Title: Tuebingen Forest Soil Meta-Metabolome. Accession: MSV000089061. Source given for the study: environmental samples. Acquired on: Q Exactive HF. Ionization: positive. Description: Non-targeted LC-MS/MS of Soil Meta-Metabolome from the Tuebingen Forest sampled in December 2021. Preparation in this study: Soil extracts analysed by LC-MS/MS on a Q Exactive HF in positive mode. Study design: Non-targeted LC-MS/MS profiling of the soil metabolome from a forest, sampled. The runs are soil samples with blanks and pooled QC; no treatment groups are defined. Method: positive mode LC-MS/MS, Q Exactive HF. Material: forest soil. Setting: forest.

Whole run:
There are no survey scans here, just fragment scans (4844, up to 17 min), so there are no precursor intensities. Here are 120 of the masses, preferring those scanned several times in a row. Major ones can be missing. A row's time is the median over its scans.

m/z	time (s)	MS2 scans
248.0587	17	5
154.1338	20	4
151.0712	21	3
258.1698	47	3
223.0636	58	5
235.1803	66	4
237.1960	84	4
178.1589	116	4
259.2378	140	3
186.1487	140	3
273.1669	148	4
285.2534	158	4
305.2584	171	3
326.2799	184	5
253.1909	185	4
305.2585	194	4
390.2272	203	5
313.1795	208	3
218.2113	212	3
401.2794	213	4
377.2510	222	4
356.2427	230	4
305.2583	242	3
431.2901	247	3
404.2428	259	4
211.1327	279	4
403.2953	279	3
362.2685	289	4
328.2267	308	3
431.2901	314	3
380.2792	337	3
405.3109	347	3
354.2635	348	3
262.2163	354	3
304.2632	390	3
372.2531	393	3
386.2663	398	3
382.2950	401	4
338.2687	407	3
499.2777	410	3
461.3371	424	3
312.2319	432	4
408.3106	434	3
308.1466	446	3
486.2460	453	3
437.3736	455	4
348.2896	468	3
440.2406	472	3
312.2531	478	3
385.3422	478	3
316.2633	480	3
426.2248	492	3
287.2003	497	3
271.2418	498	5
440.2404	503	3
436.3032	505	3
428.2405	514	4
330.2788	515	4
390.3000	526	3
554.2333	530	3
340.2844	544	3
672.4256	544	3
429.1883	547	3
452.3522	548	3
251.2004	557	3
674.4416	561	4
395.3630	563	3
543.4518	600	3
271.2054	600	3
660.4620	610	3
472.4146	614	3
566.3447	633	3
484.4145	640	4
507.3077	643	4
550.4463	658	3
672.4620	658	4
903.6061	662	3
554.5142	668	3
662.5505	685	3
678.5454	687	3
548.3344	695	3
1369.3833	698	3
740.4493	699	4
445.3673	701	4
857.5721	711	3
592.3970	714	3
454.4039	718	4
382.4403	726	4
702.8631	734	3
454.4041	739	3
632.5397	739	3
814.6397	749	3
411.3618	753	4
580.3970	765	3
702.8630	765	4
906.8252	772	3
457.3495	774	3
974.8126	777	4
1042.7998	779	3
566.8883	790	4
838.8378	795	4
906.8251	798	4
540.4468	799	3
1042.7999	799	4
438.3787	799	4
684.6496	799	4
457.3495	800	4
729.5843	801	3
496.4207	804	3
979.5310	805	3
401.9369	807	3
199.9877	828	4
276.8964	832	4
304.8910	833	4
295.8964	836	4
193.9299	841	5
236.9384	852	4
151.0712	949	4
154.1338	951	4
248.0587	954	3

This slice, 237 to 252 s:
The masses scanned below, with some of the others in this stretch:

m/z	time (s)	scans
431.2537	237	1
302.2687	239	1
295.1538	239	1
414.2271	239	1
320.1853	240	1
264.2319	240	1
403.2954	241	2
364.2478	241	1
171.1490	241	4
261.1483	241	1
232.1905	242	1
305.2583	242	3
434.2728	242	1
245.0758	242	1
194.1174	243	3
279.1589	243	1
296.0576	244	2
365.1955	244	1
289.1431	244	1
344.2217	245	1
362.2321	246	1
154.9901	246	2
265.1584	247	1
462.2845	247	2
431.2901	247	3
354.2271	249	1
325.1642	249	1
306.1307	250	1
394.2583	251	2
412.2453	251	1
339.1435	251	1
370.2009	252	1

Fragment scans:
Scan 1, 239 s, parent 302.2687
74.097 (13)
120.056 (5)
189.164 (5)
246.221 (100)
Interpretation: Ion formula probably C17H36NO3+.

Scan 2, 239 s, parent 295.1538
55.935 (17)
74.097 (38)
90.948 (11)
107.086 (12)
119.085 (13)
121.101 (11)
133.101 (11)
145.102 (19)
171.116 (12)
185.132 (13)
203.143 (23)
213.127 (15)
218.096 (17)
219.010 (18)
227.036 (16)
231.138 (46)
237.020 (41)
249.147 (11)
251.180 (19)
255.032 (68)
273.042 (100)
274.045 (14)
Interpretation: Ion formula C16H23O5+; adduct and structure open. This scan alone may not settle the call. Much of the strong signal is not assigned to this ion.

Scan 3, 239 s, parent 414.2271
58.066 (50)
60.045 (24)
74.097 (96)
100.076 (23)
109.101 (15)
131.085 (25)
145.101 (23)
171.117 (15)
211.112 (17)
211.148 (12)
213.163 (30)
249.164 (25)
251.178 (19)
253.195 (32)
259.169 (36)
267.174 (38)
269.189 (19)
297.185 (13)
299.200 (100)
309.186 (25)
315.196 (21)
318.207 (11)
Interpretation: Ion formula probably C24H32NO5+.
Fragment ions: 58.066 = C3H8N+; 60.045 = C2H6NO+; 74.097 = C4H12N+; 100.076 = C5H10NO+; 109.101 = C8H13+; 171.117 = C13H15+; 211.112 = C15H15O+; 211.148 = C16H19+; 213.163 = C16H21+; 249.164 = C19H21+ (C5H11NO5 lost); 253.195 = C19H25+ (C5H7NO5 lost); 259.169 = C17H23O2+ (C7H9NO3 lost); 267.174 = C19H23O+ (C5H9NO4 lost); 269.189 = C19H25O+ (C5H7NO4 lost); 297.185 = C20H25O2+ (C4H7NO3 lost); 299.200 = C20H27O2+ (C4H5NO3 lost); 309.186 = C21H25O2+ (C3H7NO3 lost); 315.196 = C20H27O3+ (C4H5NO2 lost); 318.207 = C19H28NO3+ (C5H4O2 lost)

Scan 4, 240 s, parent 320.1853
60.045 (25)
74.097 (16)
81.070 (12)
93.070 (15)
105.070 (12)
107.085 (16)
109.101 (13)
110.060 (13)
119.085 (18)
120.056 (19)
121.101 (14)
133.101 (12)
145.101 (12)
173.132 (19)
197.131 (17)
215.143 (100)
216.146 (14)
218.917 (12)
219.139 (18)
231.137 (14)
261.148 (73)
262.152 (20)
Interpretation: Ion formula C18H26NO4+; adduct and structure open.
Fragment ions: 60.045 = C2H6NO+; 74.097 = C4H12N+; 81.070 = C6H9+; 93.070 = C7H9+; 105.070 = C8H9+; 107.085 = C8H11+; 109.101 = C8H13+; 110.060 = C6H8NO+; 119.085 = C9H11+; 215.143 = C15H19O+ (C3H7NO3 lost); 219.139 = C14H19O2+ (C4H7NO2 lost); 261.148 = C16H21O3+ (C2H5NO lost)

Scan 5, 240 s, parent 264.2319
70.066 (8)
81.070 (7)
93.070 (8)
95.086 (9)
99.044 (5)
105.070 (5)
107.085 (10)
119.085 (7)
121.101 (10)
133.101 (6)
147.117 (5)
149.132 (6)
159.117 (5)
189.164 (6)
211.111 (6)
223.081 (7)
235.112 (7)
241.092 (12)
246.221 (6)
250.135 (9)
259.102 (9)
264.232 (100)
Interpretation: Ion formula probably C17H30NO+.
Fragment ions: 70.066 = C4H8N+ (C13H22O lost); 81.070 = C6H9+ (C11H21NO lost); 93.070 = C7H9+ (C10H21NO lost); 95.086 = C7H11+ (C10H19NO lost); 105.070 = C8H9+ (C9H21NO lost); 107.085 = C8H11+ (C9H19NO lost); 119.085 = C9H11+ (C8H19NO lost); 149.132 = C11H17+ (C6H13NO lost); 189.164 = C14H21+ (C3H9NO lost); 246.221 = C17H28N+ (H2O lost); 264.232 = C17H30NO+ precursor

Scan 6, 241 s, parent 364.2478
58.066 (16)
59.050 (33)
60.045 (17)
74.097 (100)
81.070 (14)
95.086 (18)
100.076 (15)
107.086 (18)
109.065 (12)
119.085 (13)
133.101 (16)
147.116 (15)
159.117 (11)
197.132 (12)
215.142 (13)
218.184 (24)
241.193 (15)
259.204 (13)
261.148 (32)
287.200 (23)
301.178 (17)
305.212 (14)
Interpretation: Ion formula C21H34NO4+; adduct and structure open.
Fragment ions: 59.050 = C3H7O+; 81.070 = C6H9+; 95.086 = C7H11+; 107.086 = C8H11+; 109.065 = C7H9O+; 119.085 = C9H11+; 197.132 = C15H17+; 215.142 = C15H19O+ (C6H15NO3 lost); 261.148 = C16H21O3+ (C5H13NO lost); 305.212 = C19H29O3+ (C2H5NO lost)

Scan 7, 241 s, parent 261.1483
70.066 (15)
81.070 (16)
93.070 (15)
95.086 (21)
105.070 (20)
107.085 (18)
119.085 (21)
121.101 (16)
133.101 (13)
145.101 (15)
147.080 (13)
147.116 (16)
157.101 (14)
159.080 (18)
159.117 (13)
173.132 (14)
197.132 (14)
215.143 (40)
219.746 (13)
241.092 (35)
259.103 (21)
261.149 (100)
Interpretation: Mass differences fit CH2O2 to 215.143, CH2O2 + H2O to 197.132. Fragments with one fitting formula: 119.085 C9H11+, 107.085 C8H11+, 105.070 C8H9+, 95.086 C7H11+, 93.070 C7H9+, 81.070 C6H9+, 70.066 C4H8N+.

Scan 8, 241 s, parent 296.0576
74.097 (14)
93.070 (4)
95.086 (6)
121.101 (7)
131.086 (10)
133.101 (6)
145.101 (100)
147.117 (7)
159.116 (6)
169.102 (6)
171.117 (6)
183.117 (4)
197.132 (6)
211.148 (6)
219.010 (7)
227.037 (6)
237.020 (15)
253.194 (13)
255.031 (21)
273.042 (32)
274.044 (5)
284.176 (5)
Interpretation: Fragments with one fitting formula: 95.086 C7H11+.

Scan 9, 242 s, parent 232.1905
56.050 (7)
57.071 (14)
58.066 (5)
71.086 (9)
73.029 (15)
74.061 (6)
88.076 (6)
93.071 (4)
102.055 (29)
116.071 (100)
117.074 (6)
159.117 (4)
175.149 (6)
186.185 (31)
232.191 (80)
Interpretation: C12H26NO3+; most likely C12H25NO3 as [M+H]+. No structure assigned. Class: Carboxylic acids and derivatives.
Fragment ions: 56.050 = C3H6N+ (C9H20O3 lost); 57.071 = C4H9+ (C8H17NO3 lost); 58.066 = C3H8N+ (C9H18O3 lost); 71.086 = C5H11+ (C7H15NO3 lost); 73.029 = C3H5O2+ (C9H21NO lost); 74.061 = C3H8NO+ (C9H18O2 lost); 88.076 = C4H10NO+ (C8H16O2 lost); 93.071 = C7H9+; 102.055 = C4H8NO2+ (C8H18O lost); 116.071 = C5H10NO2+ (C7H16O lost); 186.185 = C11H24NO+ (CH2O2 lost); 232.191 = C12H26NO3+ precursor
Possible structures for C12H25NO3 [M+H]+ (probability): CCCCCCCCNC(C(=O)O)C(C)O, p=0.12; not listed, p=0.88

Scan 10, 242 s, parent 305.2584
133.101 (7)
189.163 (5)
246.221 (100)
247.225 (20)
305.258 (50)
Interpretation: C19H33N2O+; most likely C19H32N2O as [M+H]+. No structure assigned.
Fragment ions: 189.163 = C14H21+ (C5H12N2O lost); 246.221 = C17H28N+ (C2H5NO lost); 305.258 = C19H33N2O+ precursor

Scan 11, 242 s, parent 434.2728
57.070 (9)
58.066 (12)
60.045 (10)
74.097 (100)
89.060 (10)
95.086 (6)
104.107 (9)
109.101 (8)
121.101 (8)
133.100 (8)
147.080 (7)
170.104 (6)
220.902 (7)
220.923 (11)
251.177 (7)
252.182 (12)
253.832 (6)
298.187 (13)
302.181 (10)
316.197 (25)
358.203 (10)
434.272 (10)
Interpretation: Ion formula probably C24H37N2O5+. What was isolated is the M+1 isotope of that ion.

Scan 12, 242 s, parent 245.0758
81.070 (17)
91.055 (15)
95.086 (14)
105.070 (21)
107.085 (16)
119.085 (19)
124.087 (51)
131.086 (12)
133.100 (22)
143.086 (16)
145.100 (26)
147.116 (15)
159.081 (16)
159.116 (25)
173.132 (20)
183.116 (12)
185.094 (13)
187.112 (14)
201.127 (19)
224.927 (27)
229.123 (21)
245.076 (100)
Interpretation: Fragments with one fitting formula: 143.086 C11H11+, 124.087 C6H10N3+, 119.085 C9H11+, 105.070 C8H9+, 91.055 C7H7+.

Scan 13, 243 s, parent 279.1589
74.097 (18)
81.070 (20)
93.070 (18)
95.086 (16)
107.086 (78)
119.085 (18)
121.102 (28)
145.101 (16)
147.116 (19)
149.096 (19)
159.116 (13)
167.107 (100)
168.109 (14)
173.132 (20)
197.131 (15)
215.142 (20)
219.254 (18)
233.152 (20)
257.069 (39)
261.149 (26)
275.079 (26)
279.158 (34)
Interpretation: C16H23O4+; most likely C16H22O4 as [M+H]+. No structure assigned.
Fragment ions: 81.070 = C6H9+ (C10H14O4 lost); 93.070 = C7H9+ (C9H14O4 lost); 95.086 = C7H11+ (C9H12O4 lost); 107.086 = C8H11+ (C8H12O4 lost); 119.085 = C9H11+ (C7H12O4 lost); 149.096 = C10H13O+ (C6H10O3 lost); 167.107 = C10H15O2+ (C6H8O2 lost); 215.142 = C15H19O+ (CH2O2 + H2O lost); 261.149 = C16H21O3+ (H2O lost); 279.158 = C16H23O4+ precursor

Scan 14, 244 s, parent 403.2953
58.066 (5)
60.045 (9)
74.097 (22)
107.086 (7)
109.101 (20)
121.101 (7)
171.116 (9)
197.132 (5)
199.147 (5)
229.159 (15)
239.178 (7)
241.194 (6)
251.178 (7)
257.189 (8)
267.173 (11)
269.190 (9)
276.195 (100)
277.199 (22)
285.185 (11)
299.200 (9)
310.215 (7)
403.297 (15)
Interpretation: Ion formula probably C24H39N2O3+. This ion alone may not settle the call.
Fragment ions: 58.066 = C3H8N+; 60.045 = C2H6NO+; 74.097 = C4H12N+; 107.086 = C8H11+; 109.101 = C8H13+; 171.116 = C13H15+; 229.159 = C16H21O+ (C8H18N2O2 lost); 269.190 = C19H25O+ (C5H14N2O2 lost); 276.195 = C17H26NO2+ (C7H13NO lost); 285.185 = C19H25O2+ (C5H14N2O lost); 299.200 = C20H27O2+ (C4H12N2O lost); 403.297 = C24H39N2O3+ precursor

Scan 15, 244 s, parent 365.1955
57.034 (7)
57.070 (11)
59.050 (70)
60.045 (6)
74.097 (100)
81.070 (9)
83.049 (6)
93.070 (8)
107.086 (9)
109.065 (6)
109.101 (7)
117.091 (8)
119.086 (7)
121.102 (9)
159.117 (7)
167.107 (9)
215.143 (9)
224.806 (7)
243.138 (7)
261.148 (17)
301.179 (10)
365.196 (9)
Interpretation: C20H29O6+; most likely C20H28O6 as [M+H]+. No structure assigned. Much of the strong signal is not assigned to this ion.

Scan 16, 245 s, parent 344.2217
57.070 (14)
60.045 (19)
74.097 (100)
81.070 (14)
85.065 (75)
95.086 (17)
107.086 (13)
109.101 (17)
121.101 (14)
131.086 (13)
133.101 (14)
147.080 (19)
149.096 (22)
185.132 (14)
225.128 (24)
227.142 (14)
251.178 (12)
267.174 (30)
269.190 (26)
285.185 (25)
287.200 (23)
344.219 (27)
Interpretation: Ion formula probably C21H30NO3+.
Fragment ions: 57.070 = C4H9+; 60.045 = C2H6NO+; 74.097 = C4H12N+; 81.070 = C6H9+; 85.065 = C5H9O+; 95.086 = C7H11+; 107.086 = C8H11+; 109.101 = C8H13+; 147.080 = C10H11O+ (C11H19NO2 lost); 149.096 = C10H13O+ (C11H17NO2 lost); 185.132 = C14H17+ (C7H13NO3 lost); 225.128 = C16H17O+ (C5H13NO2 lost); 227.142 = C16H19O+ (C5H11NO2 lost); 267.174 = C19H23O+ (C2H7NO2 lost); 269.190 = C19H25O+ (C2H5NO2 lost); 285.185 = C19H25O2+ (C2H5NO lost); 287.200 = C19H27O2+ (C2H3NO lost); 344.219 = C21H30NO3+ precursor

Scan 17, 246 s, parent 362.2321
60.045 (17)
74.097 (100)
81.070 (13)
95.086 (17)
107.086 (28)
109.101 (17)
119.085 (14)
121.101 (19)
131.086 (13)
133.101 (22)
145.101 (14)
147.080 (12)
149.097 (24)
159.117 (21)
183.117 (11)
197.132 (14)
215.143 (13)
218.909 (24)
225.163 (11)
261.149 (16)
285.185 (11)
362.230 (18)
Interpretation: Ion formula probably C21H32NO4+.
Fragment ions: 60.045 = C2H6NO+; 74.097 = C4H12N+; 81.070 = C6H9+; 95.086 = C7H11+; 107.086 = C8H11+; 109.101 = C8H13+; 119.085 = C9H11+; 147.080 = C10H11O+; 149.097 = C10H13O+; 183.117 = C14H15+ (C7H17NO4 lost); 197.132 = C15H17+ (C6H15NO4 lost); 215.143 = C15H19O+ (C6H13NO3 lost); 261.149 = C16H21O3+ (C5H11NO lost); 285.185 = C19H25O2+ (C2H7NO2 lost); 362.230 = C21H32NO4+ precursor

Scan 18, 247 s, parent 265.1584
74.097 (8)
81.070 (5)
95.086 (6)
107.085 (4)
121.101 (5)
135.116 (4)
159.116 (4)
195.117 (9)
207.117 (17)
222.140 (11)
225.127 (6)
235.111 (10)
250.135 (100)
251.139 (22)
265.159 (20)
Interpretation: Ion formula probably C19H21O+.
Fragment ions: 81.070 = C6H9+ (C13H12O lost); 95.086 = C7H11+ (C12H10O lost); 107.085 = C8H11+ (C11H10O lost); 195.117 = C15H15+ (C4H6O lost); 207.117 = C16H15+ (C3H6O lost); 222.140 = C17H18+•; 225.127 = C16H17O+ (C3H4 lost); 235.111 = C17H15O+ (C2H6 lost); 250.135 = C18H18O+•; 265.159 = C19H21O+ precursor

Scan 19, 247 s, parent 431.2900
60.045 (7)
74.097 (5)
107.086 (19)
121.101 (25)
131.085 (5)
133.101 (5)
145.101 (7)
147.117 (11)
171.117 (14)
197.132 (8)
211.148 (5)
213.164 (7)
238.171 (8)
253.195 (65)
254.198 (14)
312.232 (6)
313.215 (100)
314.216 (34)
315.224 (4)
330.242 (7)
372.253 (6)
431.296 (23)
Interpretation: Ion formula C25H39N2O4+; adduct and structure open. This ion alone may not settle the call.
Fragment ions: 60.045 = C2H6NO+; 74.097 = C4H12N+; 107.086 = C8H11+; 171.117 = C13H15+; 197.132 = C15H17+; 211.148 = C16H19+; 213.164 = C16H21+; 253.195 = C19H25+ (C6H14N2O4 lost); 312.232 = C21H30NO+ (C4H9NO3 lost); 313.215 = C21H29O2+ (C4H10N2O2 lost); 330.242 = C21H32NO2+ (C4H7NO2 lost); 372.253 = C23H34NO3+ (C2H5NO lost); 431.296 = C25H39N2O4+ precursor

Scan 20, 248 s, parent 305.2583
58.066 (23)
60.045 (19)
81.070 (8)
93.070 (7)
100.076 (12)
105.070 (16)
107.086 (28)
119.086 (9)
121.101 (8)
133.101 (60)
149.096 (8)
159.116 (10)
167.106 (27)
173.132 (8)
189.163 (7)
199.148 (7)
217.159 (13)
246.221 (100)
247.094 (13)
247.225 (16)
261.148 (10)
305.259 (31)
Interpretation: Ion formula probably C19H33N2O+.
Fragment ions: 58.066 = C3H8N+; 60.045 = C2H6NO+; 81.070 = C6H9+; 93.070 = C7H9+; 100.076 = C5H10NO+; 105.070 = C8H9+; 107.086 = C8H11+ (C11H22N2O lost); 119.086 = C9H11+ (C10H22N2O lost); 149.096 = C10H13O+ (C9H20N2 lost); 189.163 = C14H21+ (C5H12N2O lost); 217.159 = C15H21O+ (C4H12N2 lost); 246.221 = C17H28N+ (C2H5NO lost); 305.259 = C19H33N2O+ precursor

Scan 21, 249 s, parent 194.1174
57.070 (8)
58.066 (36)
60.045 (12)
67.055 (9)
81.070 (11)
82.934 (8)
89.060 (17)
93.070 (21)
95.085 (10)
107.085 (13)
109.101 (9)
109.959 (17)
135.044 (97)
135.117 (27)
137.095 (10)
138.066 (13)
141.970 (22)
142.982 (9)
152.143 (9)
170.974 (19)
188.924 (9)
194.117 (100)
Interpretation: C11H16NO2+; most likely C11H15NO2 as [M+H]+. No structure assigned.
Fragment ions: 57.070 = C4H9+ (C7H7NO2 lost); 58.066 = C3H8N+ (C8H8O2 lost); 60.045 = C2H6NO+ (C9H10O lost); 67.055 = C5H7+ (C6H9NO2 lost); 81.070 = C6H9+ (C5H7NO2 lost); 93.070 = C7H9+ (C4H7NO2 lost); 95.085 = C7H11+ (C4H5NO2 lost); 107.085 = C8H11+ (C3H5NO2 lost); 109.101 = C8H13+ (C3H3NO2 lost); 135.044 = C8H7O2+ (C3H9N lost); 137.095 = C9H13O+ (C2H3NO lost); 194.117 = C11H16NO2+ precursor
Possible structures for C11H15NO2 [M+H]+ (probability): 1,3-Benzodioxolylbutanamine, CCC(N)Cc1ccc2c(c1)OCO2, p=0.14; CNC(C)Cc1cccc(C(=O)O)c1 (in silico), p=0.05; not listed, p=0.81

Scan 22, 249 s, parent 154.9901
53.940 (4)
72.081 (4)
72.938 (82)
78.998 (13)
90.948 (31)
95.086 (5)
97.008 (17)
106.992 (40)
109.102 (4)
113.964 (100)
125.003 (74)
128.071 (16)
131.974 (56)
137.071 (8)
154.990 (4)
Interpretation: Reads as iron adduct ion (FeC4H7N2O+).

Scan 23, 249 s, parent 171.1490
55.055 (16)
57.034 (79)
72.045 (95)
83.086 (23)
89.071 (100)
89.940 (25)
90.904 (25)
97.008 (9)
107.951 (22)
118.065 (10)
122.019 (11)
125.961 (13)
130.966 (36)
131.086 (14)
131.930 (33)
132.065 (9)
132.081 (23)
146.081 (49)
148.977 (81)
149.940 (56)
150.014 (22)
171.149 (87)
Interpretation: C9H19N2O+; most likely C9H18N2O as [M+H]+. No structure assigned. Much of the strong signal is not assigned to this ion.

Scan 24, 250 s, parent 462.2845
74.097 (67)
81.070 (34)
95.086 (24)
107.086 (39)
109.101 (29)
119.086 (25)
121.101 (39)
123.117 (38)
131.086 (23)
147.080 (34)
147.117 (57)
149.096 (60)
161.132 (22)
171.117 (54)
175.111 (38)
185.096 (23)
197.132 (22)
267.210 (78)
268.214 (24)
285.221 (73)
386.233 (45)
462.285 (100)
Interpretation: Ion formula C26H40NO6+; adduct and structure open.
Fragment ions: 81.070 = C6H9+; 95.086 = C7H11+; 107.086 = C8H11+; 109.101 = C8H13+; 119.086 = C9H11+; 147.080 = C10H11O+; 149.096 = C10H13O+; 161.132 = C12H17+; 171.117 = C13H15+; 175.111 = C12H15O+; 185.096 = C13H13O+; 197.132 = C15H17+; 267.210 = C20H27+ (C6H13NO6 lost); 285.221 = C20H29O+ (C6H11NO5 lost); 386.233 = C23H32NO4+ (C3H8O2 lost); 462.285 = C26H40NO6+ precursor

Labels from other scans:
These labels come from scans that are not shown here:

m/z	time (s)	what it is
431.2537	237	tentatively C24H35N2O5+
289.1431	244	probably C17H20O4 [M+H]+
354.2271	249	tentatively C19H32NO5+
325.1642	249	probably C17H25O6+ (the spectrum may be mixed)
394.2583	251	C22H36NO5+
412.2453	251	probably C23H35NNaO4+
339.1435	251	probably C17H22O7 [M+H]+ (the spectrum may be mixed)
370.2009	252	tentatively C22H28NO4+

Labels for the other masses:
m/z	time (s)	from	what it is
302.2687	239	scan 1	tentatively C17H36NO3+
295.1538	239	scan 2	probably C16H23O5+ (the spectrum may be mixed)
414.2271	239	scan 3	tentatively C24H32NO5+
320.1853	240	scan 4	C18H26NO4+
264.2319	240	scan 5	tentatively C17H30NO+
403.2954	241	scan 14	tentatively C24H39N2O3+
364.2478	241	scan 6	C21H34NO4+
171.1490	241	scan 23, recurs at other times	probably C9H18N2O [M+H]+ (the spectrum may be mixed) (perhaps background, or a peak's tail)
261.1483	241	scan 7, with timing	probably [M+H-H2O]+ of the molecule that gives 279.1589 (C16H22O4)
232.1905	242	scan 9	probably C12H25NO3 [M+H]+
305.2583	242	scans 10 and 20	probably C19H32N2O [M+H]+
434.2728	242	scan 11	perhaps an isotope peak of C24H37N2O5+
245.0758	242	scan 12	unassigned
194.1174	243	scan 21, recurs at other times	probably C11H15NO2 [M+H]+ (perhaps background, or a peak's tail)
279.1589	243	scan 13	probably C16H22O4 [M+H]+
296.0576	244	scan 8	unassigned
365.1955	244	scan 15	probably C20H28O6 [M+H]+ (the spectrum may be mixed)
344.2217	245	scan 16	tentatively C21H30NO3+
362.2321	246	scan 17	tentatively C21H32NO4+
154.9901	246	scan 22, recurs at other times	probably an iron adduct ion (perhaps background, or a peak's tail)
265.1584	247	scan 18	tentatively C19H21O+
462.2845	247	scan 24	C26H40NO6+
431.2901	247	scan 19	probably C25H39N2O4+
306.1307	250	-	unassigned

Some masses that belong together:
- At 243 s, 2 masses probably come from one molecule, C16H22O4: 279.1589 [M+H]+ and 261.1483 [M+H-H2O]+.